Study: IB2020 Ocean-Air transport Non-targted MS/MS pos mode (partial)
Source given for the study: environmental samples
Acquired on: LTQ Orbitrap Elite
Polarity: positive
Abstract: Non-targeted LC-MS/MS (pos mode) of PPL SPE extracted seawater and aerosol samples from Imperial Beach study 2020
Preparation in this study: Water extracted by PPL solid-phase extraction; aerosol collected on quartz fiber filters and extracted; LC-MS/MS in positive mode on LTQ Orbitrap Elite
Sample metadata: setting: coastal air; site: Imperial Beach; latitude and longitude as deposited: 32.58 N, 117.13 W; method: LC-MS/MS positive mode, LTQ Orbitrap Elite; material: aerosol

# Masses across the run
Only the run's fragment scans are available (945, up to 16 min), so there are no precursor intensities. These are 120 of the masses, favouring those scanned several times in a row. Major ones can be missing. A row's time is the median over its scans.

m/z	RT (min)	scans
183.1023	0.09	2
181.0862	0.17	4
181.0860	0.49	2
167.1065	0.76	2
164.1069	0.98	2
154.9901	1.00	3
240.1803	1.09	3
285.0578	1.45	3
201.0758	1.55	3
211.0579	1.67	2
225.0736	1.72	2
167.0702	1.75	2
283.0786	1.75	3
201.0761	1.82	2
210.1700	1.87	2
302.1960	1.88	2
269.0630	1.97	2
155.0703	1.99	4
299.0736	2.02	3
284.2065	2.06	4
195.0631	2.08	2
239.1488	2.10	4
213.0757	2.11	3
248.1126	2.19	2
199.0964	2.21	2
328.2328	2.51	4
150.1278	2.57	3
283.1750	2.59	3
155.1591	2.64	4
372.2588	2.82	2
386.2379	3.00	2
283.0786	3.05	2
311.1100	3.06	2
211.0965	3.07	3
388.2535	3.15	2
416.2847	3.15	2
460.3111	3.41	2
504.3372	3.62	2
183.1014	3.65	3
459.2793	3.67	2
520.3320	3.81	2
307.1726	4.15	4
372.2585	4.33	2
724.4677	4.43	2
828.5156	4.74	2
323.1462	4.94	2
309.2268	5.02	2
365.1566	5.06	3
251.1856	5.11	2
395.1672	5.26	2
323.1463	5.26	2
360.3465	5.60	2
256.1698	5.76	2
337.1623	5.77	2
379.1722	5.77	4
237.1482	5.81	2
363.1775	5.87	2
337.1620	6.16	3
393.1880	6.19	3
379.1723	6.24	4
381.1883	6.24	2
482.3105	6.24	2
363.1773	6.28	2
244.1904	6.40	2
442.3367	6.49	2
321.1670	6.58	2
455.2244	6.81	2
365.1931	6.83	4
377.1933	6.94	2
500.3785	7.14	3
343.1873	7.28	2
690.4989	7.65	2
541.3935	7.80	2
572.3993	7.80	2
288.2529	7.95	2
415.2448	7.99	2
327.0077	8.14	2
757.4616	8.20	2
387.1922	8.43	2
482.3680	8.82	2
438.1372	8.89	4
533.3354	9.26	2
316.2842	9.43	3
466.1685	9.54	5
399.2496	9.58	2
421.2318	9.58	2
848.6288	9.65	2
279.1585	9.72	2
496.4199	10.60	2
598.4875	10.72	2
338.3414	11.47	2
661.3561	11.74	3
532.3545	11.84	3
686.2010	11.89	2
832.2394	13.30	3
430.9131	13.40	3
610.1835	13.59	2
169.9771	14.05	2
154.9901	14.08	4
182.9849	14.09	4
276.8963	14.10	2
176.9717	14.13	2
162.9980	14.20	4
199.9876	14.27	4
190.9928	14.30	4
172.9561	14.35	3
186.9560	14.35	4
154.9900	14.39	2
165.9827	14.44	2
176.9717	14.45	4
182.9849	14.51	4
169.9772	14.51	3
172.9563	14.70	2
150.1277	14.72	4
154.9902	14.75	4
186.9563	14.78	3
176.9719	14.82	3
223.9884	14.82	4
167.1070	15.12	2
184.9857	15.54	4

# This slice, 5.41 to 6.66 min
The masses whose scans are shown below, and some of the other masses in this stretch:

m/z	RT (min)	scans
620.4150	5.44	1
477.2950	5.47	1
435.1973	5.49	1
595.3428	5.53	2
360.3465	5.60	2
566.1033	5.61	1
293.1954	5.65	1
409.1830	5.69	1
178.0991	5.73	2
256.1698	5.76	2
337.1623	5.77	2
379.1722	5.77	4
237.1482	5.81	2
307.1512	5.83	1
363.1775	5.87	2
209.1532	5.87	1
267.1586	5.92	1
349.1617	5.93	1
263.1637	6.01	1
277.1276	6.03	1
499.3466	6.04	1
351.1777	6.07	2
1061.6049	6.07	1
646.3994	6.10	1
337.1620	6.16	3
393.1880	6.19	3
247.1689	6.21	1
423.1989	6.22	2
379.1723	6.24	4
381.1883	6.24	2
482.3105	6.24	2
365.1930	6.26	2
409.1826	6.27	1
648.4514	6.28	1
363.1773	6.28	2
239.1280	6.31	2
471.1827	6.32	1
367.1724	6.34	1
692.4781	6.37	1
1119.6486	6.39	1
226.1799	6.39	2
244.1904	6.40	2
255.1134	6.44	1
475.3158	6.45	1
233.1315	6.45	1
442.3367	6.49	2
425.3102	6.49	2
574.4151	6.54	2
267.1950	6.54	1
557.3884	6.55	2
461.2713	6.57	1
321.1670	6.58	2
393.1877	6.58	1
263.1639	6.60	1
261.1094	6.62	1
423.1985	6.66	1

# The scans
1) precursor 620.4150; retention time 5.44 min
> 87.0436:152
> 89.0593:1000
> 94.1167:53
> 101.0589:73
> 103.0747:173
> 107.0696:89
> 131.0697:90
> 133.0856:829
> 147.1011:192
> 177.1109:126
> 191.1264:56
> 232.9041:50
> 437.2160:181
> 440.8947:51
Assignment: Small ions: 147.1011 C7H15O3+, 133.0856 C6H13O3+, 131.0697 C6H11O3+, 107.0696 C4H11O3+, 103.0747 C5H11O2+, 89.0593 C4H9O2+, 87.0436 C4H7O2+. Possible markers: 133.0856 (polyethylene glycol unit), 89.0593 (polyethylene glycol unit).

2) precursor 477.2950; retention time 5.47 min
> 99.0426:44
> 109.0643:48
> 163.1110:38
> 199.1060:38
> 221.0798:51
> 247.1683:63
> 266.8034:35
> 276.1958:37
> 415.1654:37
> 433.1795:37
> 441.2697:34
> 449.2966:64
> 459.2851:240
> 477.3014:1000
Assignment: Mass differences fit H2O to 459.2851. Small ions: 163.1110 C11H15O+, 109.0643 C7H9O+.

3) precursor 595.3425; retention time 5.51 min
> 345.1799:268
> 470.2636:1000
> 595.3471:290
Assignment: Ion formula probably C31H48N4NaO6+. Confidence 0.54. Class: Carboxylic acids and derivatives.
Peaks:
- m/z 595.3471 C31H48N4NaO6+ (precursor)
- m/z 345.1799 C19H25N2O4+

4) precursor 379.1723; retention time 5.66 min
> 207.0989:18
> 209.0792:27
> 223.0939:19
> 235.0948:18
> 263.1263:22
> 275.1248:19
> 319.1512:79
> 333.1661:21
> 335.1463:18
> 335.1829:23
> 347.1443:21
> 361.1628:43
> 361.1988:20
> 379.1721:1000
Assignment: Ion formula probably C18H28NaO7+. Confidence 0.59.
Peaks:
- m/z 379.1721 C18H28NaO7+ (precursor)
- m/z 347.1443 C17H24NaO6+
- m/z 335.1829 C17H28NaO5+
- m/z 335.1463 C16H24NaO6+
- m/z 333.1661 C17H26NaO5+
- m/z 319.1512 C16H24NaO5+
- m/z 275.1248 C14H20NaO4+
- m/z 263.1263 C15H19O4+
- m/z 223.0939 C10H16NaO4+
- m/z 207.0989 C10H16NaO3+

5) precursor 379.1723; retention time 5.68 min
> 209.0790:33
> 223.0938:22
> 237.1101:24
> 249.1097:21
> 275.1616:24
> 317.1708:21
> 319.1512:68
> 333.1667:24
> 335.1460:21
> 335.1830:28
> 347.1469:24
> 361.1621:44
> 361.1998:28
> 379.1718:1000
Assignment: Ion formula probably C18H28NaO7+. Confidence 0.59.
Peaks:
- m/z 379.1718 C18H28NaO7+ (precursor)
- m/z 361.1621 C18H26NaO6+
- m/z 347.1469 C17H24NaO6+
- m/z 335.1830 C17H28NaO5+
- m/z 335.1460 C16H24NaO6+
- m/z 333.1667 C17H26NaO5+
- m/z 319.1512 C16H24NaO5+
- m/z 317.1708 C17H26NaO4+
- m/z 275.1616 C15H24NaO3+
- m/z 249.1097 C12H18NaO4+
- m/z 237.1101 C11H18NaO4+
- m/z 223.0938 C10H16NaO4+

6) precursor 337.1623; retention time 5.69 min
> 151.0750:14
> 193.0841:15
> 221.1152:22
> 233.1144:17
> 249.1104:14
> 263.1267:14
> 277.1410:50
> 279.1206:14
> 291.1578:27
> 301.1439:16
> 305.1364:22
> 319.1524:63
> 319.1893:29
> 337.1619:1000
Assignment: Ion formula probably C16H26NaO6+. The call may need more than this one scan.

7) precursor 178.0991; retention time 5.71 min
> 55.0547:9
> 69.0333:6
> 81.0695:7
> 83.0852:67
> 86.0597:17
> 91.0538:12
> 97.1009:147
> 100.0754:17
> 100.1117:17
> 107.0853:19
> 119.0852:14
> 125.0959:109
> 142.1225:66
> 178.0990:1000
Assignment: [M+H]+ of C8H16ClNO; best candidate, uncertain: 8-chlorooctanamide, NC(=O)CCCCCCCCl. Confidence 0.63. Class: Fatty Acyls.
Chance of each structure for C8H16ClNO [M+H]+:
- 8-chlorooctanamide, NC(=O)CCCCCCCCl: 0.63
- not listed: 0.37
Peaks:
- m/z 178.0990 C8H17ClNO+ (precursor)
- m/z 142.1225 C8H16NO+
- m/z 100.1117 C6H14N+
- m/z 100.0754 C5H10NO+
- m/z 97.1009 C7H13+
- m/z 86.0597 C4H8NO+
- m/z 83.0852 C6H11+
- m/z 81.0695 C6H9+
- m/z 69.0333 C4H5O+
- m/z 55.0547 C4H7+

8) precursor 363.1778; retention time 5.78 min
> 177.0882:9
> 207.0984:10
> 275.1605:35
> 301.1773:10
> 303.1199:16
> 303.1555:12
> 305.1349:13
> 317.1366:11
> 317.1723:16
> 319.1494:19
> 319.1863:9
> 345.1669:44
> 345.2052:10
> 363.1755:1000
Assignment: Ion formula probably C18H28NaO6+. Confidence 0.79.
Peaks:
- m/z 363.1755 C18H28NaO6+ (precursor)
- m/z 345.1669 C18H26NaO5+
- m/z 319.1863 C17H28NaO4+
- m/z 317.1723 C17H26NaO4+
- m/z 305.1349 C15H22NaO5+
- m/z 303.1555 C16H24NaO4+
- m/z 303.1199 C15H20NaO5+
- m/z 301.1773 C17H26NaO3+
- m/z 275.1605 C15H24NaO3+
- m/z 207.0984 C10H16NaO3+
- m/z 177.0882 C9H14NaO2+

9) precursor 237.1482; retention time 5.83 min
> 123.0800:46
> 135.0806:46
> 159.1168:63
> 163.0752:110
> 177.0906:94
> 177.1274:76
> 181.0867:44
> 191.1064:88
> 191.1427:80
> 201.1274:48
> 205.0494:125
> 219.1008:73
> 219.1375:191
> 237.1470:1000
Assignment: C14H21O3+; most likely C14H20O3 as [M+H]+. No structure assigned. Confidence 0.87.
Peaks:
- m/z 237.1470 C14H21O3+ (precursor)
- m/z 219.1375 C14H19O2+
- m/z 201.1274 C14H17O+
- m/z 191.1427 C13H19O+
- m/z 191.1064 C12H15O2+
- m/z 177.1274 C12H17O+
- m/z 177.0906 C11H13O2+
- m/z 163.0752 C10H11O2+
- m/z 159.1168 C12H15+
- m/z 135.0806 C9H11O+
- m/z 123.0800 C8H11O+

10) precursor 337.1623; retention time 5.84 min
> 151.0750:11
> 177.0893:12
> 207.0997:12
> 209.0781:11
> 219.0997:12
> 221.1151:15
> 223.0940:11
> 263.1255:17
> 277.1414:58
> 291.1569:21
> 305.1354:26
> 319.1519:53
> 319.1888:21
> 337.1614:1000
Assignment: Mass differences fit H2O to 319.1519, CH4O to 305.1354, CH2O2 to 291.1569, C2H4O2 to 277.1414.

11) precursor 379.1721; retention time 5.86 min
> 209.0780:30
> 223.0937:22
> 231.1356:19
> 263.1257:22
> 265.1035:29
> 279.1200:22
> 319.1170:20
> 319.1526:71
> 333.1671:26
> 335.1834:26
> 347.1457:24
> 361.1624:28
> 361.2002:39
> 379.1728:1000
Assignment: Ion formula probably C18H28NaO7+. Confidence 0.59.
Peaks:
- m/z 379.1728 C18H28NaO7+ (precursor)
- m/z 361.1624 C18H26NaO6+
- m/z 347.1457 C17H24NaO6+
- m/z 333.1671 C17H26NaO5+
- m/z 319.1526 C18H23O5+
- m/z 279.1200 C13H20NaO5+
- m/z 265.1035 C12H18NaO5+
- m/z 263.1257 C13H20NaO4+
- m/z 231.1356 C13H20NaO2+
- m/z 223.0937 C10H16NaO4+
- m/z 209.0780 C9H14NaO4+

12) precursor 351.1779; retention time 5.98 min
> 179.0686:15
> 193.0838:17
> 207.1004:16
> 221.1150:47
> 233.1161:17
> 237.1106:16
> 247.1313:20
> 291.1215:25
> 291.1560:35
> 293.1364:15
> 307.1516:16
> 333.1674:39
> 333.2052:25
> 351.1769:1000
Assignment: Ion formula probably C17H28NaO6+. The call may need more than this one scan. Confidence 0.54.
Peaks:
- m/z 351.1769 C17H28NaO6+ (precursor)
- m/z 333.1674 C17H26NaO5+
- m/z 307.1516 C15H24NaO5+
- m/z 291.1560 C15H24NaO4+
- m/z 247.1313 C15H19O3+
- m/z 237.1106 C13H17O4+
- m/z 233.1161 C14H17O3+
- m/z 221.1150 C11H18NaO3+
- m/z 207.1004 C12H15O3+
- m/z 193.0838 C9H14NaO3+

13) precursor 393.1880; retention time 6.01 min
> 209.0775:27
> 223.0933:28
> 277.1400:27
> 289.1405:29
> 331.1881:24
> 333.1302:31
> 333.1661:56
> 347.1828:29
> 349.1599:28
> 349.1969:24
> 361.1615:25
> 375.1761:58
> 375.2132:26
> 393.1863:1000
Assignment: Ion formula probably C19H30NaO7+. Confidence 0.56.
Peaks:
- m/z 393.1863 C19H30NaO7+ (precursor)
- m/z 375.1761 C19H28NaO6+
- m/z 361.1615 C18H26NaO6+
- m/z 349.1969 C18H30NaO5+
- m/z 349.1599 C17H26NaO6+
- m/z 347.1828 C18H28NaO5+
- m/z 333.1661 C17H26NaO5+
- m/z 333.1302 C16H22NaO6+
- m/z 331.1881 C18H28NaO4+
- m/z 289.1405 C15H22NaO4+
- m/z 277.1400 C14H22NaO4+
- m/z 223.0933 C10H16NaO4+
- m/z 209.0775 C9H14NaO4+

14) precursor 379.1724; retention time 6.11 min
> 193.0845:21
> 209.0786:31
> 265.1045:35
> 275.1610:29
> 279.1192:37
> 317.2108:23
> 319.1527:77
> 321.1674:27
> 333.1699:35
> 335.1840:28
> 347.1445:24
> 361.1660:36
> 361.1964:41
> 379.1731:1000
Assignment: Ion formula probably C18H28NaO7+. Confidence 0.59.
Peaks:
- m/z 379.1731 C18H28NaO7+ (precursor)
- m/z 347.1445 C17H24NaO6+
- m/z 321.1674 C16H26NaO5+
- m/z 319.1527 C18H23O5+
- m/z 279.1192 C13H20NaO5+
- m/z 275.1610 C15H24NaO3+
- m/z 265.1045 C12H18NaO5+
- m/z 209.0786 C9H14NaO4+
- m/z 193.0845 C11H13O3+

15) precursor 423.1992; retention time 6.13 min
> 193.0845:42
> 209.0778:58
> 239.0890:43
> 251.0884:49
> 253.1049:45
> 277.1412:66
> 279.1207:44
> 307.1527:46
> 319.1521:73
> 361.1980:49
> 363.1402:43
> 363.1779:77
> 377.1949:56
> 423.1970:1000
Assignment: C20H32NaO8+; most likely C20H32O8 as [M+Na]+. No structure assigned. Confidence 0.74.
Peaks:
- m/z 423.1970 C20H32NaO8+ (precursor)
- m/z 363.1779 C18H28NaO6+
- m/z 363.1402 C17H24NaO7+
- m/z 361.1980 C19H30NaO5+
- m/z 319.1521 C18H23O5+
- m/z 307.1527 C17H23O5+
- m/z 277.1412 C14H22NaO4+
- m/z 253.1049 C11H18NaO5+
- m/z 251.0884 C11H16NaO5+
- m/z 239.0890 C10H16NaO5+
- m/z 209.0778 C9H14NaO4+
- m/z 193.0845 C11H13O3+

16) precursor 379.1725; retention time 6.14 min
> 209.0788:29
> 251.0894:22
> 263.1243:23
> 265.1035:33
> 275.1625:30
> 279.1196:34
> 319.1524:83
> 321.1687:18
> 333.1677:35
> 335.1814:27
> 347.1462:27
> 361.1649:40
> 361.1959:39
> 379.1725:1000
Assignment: Ion formula probably C18H28NaO7+. Confidence 0.59.
Peaks:
- m/z 379.1725 C18H28NaO7+ (precursor)
- m/z 347.1462 C17H24NaO6+
- m/z 335.1814 C17H28NaO5+
- m/z 321.1687 C18H25O5+
- m/z 319.1524 C18H23O5+
- m/z 279.1196 C13H20NaO5+
- m/z 275.1625 C17H23O3+
- m/z 265.1035 C12H18NaO5+
- m/z 263.1243 C13H20NaO4+
- m/z 209.0788 C9H14NaO4+

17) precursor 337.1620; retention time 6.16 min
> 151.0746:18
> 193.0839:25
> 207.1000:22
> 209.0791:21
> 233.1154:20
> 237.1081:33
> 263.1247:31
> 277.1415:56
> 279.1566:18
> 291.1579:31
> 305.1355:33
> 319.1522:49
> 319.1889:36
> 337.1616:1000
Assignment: Ion formula probably C16H26NaO6+. Another ion of the same compound would help confirm this. Confidence 0.62.
Peaks:
- m/z 337.1616 C16H26NaO6+ (precursor)
- m/z 305.1355 C15H22NaO5+
- m/z 279.1566 C14H24NaO4+
- m/z 263.1247 C13H20NaO4+
- m/z 237.1081 C11H18NaO4+
- m/z 193.0839 C9H14NaO3+
- m/z 151.0746 C9H11O2+

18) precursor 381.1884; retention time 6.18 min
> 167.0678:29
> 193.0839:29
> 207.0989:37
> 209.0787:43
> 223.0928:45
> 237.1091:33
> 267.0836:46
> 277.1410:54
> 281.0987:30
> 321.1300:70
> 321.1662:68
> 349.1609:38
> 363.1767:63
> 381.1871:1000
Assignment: Mass differences fit H2O to 363.1767, CH4O to 349.1609, C2H4O2 to 321.1662. Formula candidates: C18H30NaO7+ 0.19.

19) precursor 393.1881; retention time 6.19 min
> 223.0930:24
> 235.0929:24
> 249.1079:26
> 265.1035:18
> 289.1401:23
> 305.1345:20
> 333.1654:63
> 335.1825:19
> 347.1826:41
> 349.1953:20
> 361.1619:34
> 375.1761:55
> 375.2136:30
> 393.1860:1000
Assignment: Ion formula probably C19H30NaO7+. Confidence 0.56.
Peaks:
- m/z 393.1860 C19H30NaO7+ (precursor)
- m/z 375.1761 C19H28NaO6+
- m/z 361.1619 C18H26NaO6+
- m/z 347.1826 C18H28NaO5+
- m/z 335.1825 C17H28NaO5+
- m/z 333.1654 C17H26NaO5+
- m/z 305.1345 C15H22NaO5+
- m/z 289.1401 C15H22NaO4+
- m/z 265.1035 C12H18NaO5+
- m/z 235.0929 C11H16NaO4+
- m/z 223.0930 C10H16NaO4+

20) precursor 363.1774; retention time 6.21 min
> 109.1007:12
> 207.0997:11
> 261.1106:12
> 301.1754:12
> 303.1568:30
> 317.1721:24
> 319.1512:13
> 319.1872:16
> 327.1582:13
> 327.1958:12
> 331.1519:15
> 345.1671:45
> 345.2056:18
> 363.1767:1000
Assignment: C18H28NaO6+; most likely C18H28O6 as [M+Na]+. No structure assigned. Confidence 0.77.
Peaks:
- m/z 363.1767 C18H28NaO6+ (precursor)
- m/z 345.1671 C18H26NaO5+
- m/z 331.1519 C17H24NaO5+
- m/z 319.1872 C17H28NaO4+
- m/z 319.1512 C16H24NaO5+
- m/z 317.1721 C17H26NaO4+
- m/z 303.1568 C16H24NaO4+
- m/z 261.1106 C15H17O4+
- m/z 109.1007 C8H13+

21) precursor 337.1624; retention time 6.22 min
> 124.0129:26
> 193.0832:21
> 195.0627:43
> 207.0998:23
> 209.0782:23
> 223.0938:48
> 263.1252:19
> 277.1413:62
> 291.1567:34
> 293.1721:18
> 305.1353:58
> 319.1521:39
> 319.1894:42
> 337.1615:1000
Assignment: Ion formula probably C16H26NaO6+. The call may need more than this one scan. Confidence 0.64.
Peaks:
- m/z 337.1615 C16H26NaO6+ (precursor)
- m/z 305.1353 C15H22NaO5+
- m/z 293.1721 C15H26NaO4+
- m/z 291.1567 C15H24NaO4+
- m/z 277.1413 C14H22NaO4+
- m/z 263.1252 C13H20NaO4+
- m/z 223.0938 C10H16NaO4+
- m/z 209.0782 C9H14NaO4+
- m/z 195.0627 C8H12NaO4+
- m/z 193.0832 C9H14NaO3+

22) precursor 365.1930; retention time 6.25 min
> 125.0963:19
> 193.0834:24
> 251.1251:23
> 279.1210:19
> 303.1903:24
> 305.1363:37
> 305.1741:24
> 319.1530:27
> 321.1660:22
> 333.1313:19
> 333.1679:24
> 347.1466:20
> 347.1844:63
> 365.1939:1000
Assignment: Ion formula probably C18H30NaO6+.

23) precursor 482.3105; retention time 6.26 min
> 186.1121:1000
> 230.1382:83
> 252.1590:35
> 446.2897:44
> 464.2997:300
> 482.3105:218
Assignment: Ion formula C26H44NO7+; adduct and structure open. Confidence 0.99.
Peaks:
- m/z 482.3105 C26H44NO7+ (precursor)
- m/z 464.2997 C26H42NO6+
- m/z 446.2897 C26H40NO5+
- m/z 230.1382 C11H20NO4+
- m/z 186.1121 C9H16NO3+

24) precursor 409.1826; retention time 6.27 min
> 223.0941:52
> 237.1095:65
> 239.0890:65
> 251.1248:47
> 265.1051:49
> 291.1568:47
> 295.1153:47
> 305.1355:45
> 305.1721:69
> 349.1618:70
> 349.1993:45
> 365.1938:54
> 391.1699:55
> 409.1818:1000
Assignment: Ion formula probably C19H30NaO8+. Confidence 0.56.
Peaks:
- m/z 409.1818 C19H30NaO8+ (precursor)
- m/z 365.1938 C18H30NaO6+
- m/z 349.1618 C17H26NaO6+
- m/z 305.1721 C16H26NaO4+
- m/z 305.1355 C15H22NaO5+
- m/z 295.1153 C13H20NaO6+
- m/z 291.1568 C15H24NaO4+
- m/z 251.1248 C12H20NaO4+
- m/z 239.0890 C10H16NaO5+
- m/z 237.1095 C11H18NaO4+
- m/z 223.0941 C10H16NaO4+

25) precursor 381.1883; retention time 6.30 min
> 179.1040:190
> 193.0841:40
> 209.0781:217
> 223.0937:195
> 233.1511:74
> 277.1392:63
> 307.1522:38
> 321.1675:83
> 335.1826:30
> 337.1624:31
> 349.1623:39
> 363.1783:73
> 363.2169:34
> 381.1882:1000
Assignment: C18H30NaO7+; most likely C18H30O7 as [M+Na]+. No structure assigned. Confidence 0.92.
Peaks:
- m/z 381.1882 C18H30NaO7+ (precursor)
- m/z 363.1783 C18H28NaO6+
- m/z 349.1623 C17H26NaO6+
- m/z 335.1826 C17H28NaO5+
- m/z 321.1675 C16H26NaO5+
- m/z 307.1522 C17H23O5+
- m/z 233.1511 C13H22NaO2+
- m/z 223.0937 C10H16NaO4+
- m/z 209.0781 C9H14NaO4+
- m/z 179.1040 C9H16NaO2+

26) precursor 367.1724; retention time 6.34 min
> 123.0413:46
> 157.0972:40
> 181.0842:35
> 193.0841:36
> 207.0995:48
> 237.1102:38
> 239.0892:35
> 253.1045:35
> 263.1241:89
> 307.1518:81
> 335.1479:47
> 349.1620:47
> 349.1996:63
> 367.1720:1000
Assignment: Ion formula probably C17H28NaO7+. The call may need more than this one scan. Confidence 0.65.
Peaks:
- m/z 367.1720 C17H28NaO7+ (precursor)
- m/z 349.1620 C17H26NaO6+
- m/z 307.1518 C15H24NaO5+
- m/z 263.1241 C13H20NaO4+
- m/z 253.1045 C11H18NaO5+
- m/z 239.0892 C10H16NaO5+
- m/z 207.0995 C10H16NaO3+
- m/z 123.0413 C5H8NaO2+

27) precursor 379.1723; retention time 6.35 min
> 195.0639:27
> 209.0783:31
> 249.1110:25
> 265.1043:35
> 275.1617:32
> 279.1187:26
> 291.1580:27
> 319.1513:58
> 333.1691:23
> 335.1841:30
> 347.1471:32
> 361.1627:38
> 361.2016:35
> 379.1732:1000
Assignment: Ion formula probably C18H28NaO7+. Confidence 0.59.
Peaks:
- m/z 379.1732 C18H28NaO7+ (precursor)
- m/z 319.1513 C16H24NaO5+
- m/z 291.1580 C17H23O4+
- m/z 279.1187 C13H20NaO5+
- m/z 275.1617 C15H24NaO3+
- m/z 265.1043 C12H18NaO5+
- m/z 249.1110 C14H17O4+
- m/z 209.0783 C9H14NaO4+
- m/z 195.0639 C10H11O4+

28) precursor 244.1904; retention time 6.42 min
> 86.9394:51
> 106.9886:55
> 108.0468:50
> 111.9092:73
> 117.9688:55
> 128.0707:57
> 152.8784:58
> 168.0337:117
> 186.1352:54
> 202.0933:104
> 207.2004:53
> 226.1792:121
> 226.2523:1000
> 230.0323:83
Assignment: Ion formula C13H26NO3+; adduct and structure open. A better scan would help confirm this.

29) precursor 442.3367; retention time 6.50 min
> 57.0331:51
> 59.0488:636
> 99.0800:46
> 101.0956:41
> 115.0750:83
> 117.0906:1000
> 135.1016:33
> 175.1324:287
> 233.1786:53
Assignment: Likely PPG (7), CC(O)COC(C)COC(C)COC(C)COC(C)COC(C)COC(C)CO (C21H44O8, [M+NH4]+). Confidence 0.84. Class: Organooxygen compounds.
Chance of each structure for C21H44O8 [M+NH4]+:
- PPG (7), CC(O)COC(C)COC(C)COC(C)COC(C)COC(C)COC(C)CO: 0.84
- CC(O)COCC(C)OCC(C)OCC(C)OCC(C)OCC(C)OCC(C)O: 0.03
- not listed: 0.13
Peaks:
- m/z 175.1324 C9H19O3+
- m/z 117.0906 C6H13O2+
- m/z 115.0750 C6H11O2+
- m/z 101.0956 C6H13O+
- m/z 99.0800 C6H11O+
- m/z 59.0488 C3H7O+
- m/z 57.0331 C3H5O+

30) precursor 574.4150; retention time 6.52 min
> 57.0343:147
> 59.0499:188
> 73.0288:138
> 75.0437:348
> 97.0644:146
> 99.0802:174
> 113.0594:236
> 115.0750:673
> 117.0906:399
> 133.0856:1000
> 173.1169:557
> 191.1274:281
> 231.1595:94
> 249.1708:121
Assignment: C27H60NO11+; most likely C27H56O11 as [M+NH4]+. No structure assigned. Confidence 0.96.
Peaks:
- m/z 249.1708 C15H23NO2+•
- m/z 191.1274 C9H19O4+
- m/z 173.1169 C9H17O3+
- m/z 133.0856 C6H13O3+
- m/z 117.0906 C6H13O2+
- m/z 115.0750 C6H11O2+
- m/z 113.0594 C6H9O2+
- m/z 99.0802 C6H11O+
- m/z 97.0644 C6H9O+
- m/z 75.0437 C3H7O2+
- m/z 73.0288 C3H5O2+
- m/z 59.0499 C3H7O+
- m/z 57.0343 C3H5O+

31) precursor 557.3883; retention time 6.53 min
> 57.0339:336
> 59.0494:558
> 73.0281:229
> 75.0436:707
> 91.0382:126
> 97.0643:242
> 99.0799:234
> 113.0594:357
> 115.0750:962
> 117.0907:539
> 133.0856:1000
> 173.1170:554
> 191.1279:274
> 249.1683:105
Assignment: Elutes with scan 30, and the two masses fit one molecule, C27H56O11, as [M+NH4]+ there and [M+H]+ here. The ion is then C27H57O11+.
Peaks:
- m/z 249.1683 C12H25O5+
- m/z 191.1279 C9H19O4+
- m/z 173.1170 C9H17O3+
- m/z 133.0856 C6H13O3+
- m/z 117.0907 C6H13O2+
- m/z 115.0750 C6H11O2+
- m/z 113.0594 C6H9O2+
- m/z 99.0799 C6H11O+
- m/z 97.0643 C6H9O+
- m/z 91.0382 C3H7O3+
- m/z 75.0436 C3H7O2+
- m/z 73.0281 C3H5O2+
- m/z 59.0494 C3H7O+
- m/z 57.0339 C3H5O+

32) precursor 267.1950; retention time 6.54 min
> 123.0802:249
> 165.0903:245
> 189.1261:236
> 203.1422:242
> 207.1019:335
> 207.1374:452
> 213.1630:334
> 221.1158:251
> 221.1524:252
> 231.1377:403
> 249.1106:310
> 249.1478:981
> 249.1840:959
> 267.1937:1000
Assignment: Ion formula C16H27O3+; adduct and structure open. Confidence 0.97.
Peaks:
- m/z 267.1937 C16H27O3+ (precursor)
- m/z 249.1840 C16H25O2+
- m/z 221.1524 C14H21O2+
- m/z 213.1630 C16H21+
- m/z 207.1374 C13H19O2+
- m/z 203.1422 C14H19O+
- m/z 189.1261 C13H17O+
- m/z 165.0903 C10H13O2+
- m/z 123.0802 C8H11O+

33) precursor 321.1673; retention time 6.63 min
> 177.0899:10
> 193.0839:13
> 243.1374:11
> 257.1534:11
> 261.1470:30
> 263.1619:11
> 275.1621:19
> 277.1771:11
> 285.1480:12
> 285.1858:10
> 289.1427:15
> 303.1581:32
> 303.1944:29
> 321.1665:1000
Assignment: C16H26NaO5+; most likely C16H26O5 as [M+Na]+. No structure assigned. Confidence 0.71.
Chance of each structure for C16H26O5 [M+Na]+:
- Artemether, COC1OC2OC3(C)CCC4C(C)CCC(C1C)C24OO3: 0.07
- COC1OC2OC3(C)OC24C(CC3O)C(C)CCC4C1C: 0.06
- not listed: 0.87
Peaks:
- m/z 321.1665 C16H26NaO5+ (precursor)
- m/z 277.1771 C15H26NaO3+
- m/z 275.1621 C15H24NaO3+
- m/z 263.1619 C14H24NaO3+
- m/z 261.1470 C16H21O3+
- m/z 243.1374 C16H19O2+
- m/z 193.0839 C9H14NaO3+
- m/z 177.0899 C11H13O2+

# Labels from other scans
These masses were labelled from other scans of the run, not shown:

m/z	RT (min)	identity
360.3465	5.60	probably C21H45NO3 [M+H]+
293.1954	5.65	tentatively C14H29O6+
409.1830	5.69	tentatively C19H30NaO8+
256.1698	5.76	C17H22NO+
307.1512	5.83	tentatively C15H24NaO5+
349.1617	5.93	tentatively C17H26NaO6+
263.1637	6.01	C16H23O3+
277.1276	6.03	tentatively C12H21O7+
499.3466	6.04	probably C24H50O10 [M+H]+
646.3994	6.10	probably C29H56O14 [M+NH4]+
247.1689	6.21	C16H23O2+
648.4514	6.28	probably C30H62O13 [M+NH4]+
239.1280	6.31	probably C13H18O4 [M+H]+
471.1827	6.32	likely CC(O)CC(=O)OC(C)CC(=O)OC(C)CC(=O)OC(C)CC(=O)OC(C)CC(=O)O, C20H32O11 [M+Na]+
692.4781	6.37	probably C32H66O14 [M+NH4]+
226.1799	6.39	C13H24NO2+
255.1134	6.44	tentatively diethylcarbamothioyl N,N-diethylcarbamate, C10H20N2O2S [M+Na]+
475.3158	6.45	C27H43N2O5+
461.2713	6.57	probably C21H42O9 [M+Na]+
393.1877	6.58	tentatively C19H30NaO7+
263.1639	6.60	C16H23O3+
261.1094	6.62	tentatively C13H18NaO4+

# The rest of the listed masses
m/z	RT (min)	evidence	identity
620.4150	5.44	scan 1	not assigned
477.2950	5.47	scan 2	not assigned
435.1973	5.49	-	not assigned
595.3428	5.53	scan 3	tentatively C31H48N4NaO6+
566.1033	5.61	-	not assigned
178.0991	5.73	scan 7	tentatively 8-chlorooctanamide, C8H16ClNO [M+H]+
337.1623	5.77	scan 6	tentatively C16H26NaO6+
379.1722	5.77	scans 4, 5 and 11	tentatively C18H28NaO7+
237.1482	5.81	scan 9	probably C14H20O3 [M+H]+
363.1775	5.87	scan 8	tentatively C18H28NaO6+
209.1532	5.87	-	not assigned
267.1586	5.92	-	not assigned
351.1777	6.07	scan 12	tentatively C17H28NaO6+
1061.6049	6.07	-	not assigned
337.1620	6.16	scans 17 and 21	tentatively C16H26NaO6+
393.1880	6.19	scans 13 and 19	tentatively C19H30NaO7+
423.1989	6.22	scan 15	probably C20H32O8 [M+Na]+
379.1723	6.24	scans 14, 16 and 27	tentatively C18H28NaO7+
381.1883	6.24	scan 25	probably C18H30O7 [M+Na]+
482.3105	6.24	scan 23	C26H44NO7+
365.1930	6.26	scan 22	tentatively C18H30NaO6+
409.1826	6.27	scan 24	tentatively C19H30NaO8+
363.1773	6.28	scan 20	probably C18H28O6 [M+Na]+
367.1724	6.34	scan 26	tentatively C17H28NaO7+
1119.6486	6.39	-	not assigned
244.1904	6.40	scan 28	probably C13H26NO3+
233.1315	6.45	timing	probably [M+H]+ of the molecule that gives 255.1134 (tentatively diethylcarbamothioyl N,N-diethylcarbamate)
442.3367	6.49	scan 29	likely PPG (7), C21H44O8 [M+NH4]+, usually a lab contaminant
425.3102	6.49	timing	probably [M+H]+ of the molecule that gives 442.3367 (likely PPG (7)), usually a lab contaminant
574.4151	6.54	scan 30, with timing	probably [M+NH4]+ of the molecule that gives 557.3884 (C27H56O11)
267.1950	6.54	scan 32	C16H27O3+
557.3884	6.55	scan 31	probably C27H56O11 [M+H]+
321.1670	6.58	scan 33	probably C16H26O5 [M+Na]+
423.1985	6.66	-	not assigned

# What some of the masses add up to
- At 6.44 min, 2 masses probably come from one molecule, tentatively diethylcarbamothioyl N,N-diethylcarbamate (C10H20N2O2S): 255.1134 [M+Na]+ and 233.1315 [M+H]+.
- At 6.49 min, 2 masses probably come from one molecule, likely PPG (7) (C21H44O8), usually a lab contaminant: 442.3367 [M+NH4]+ and 425.3102 [M+H]+.
- At 6.55 min, 2 masses probably come from one molecule, C27H56O11: 557.3884 [M+H]+ and 574.4151 [M+NH4]+.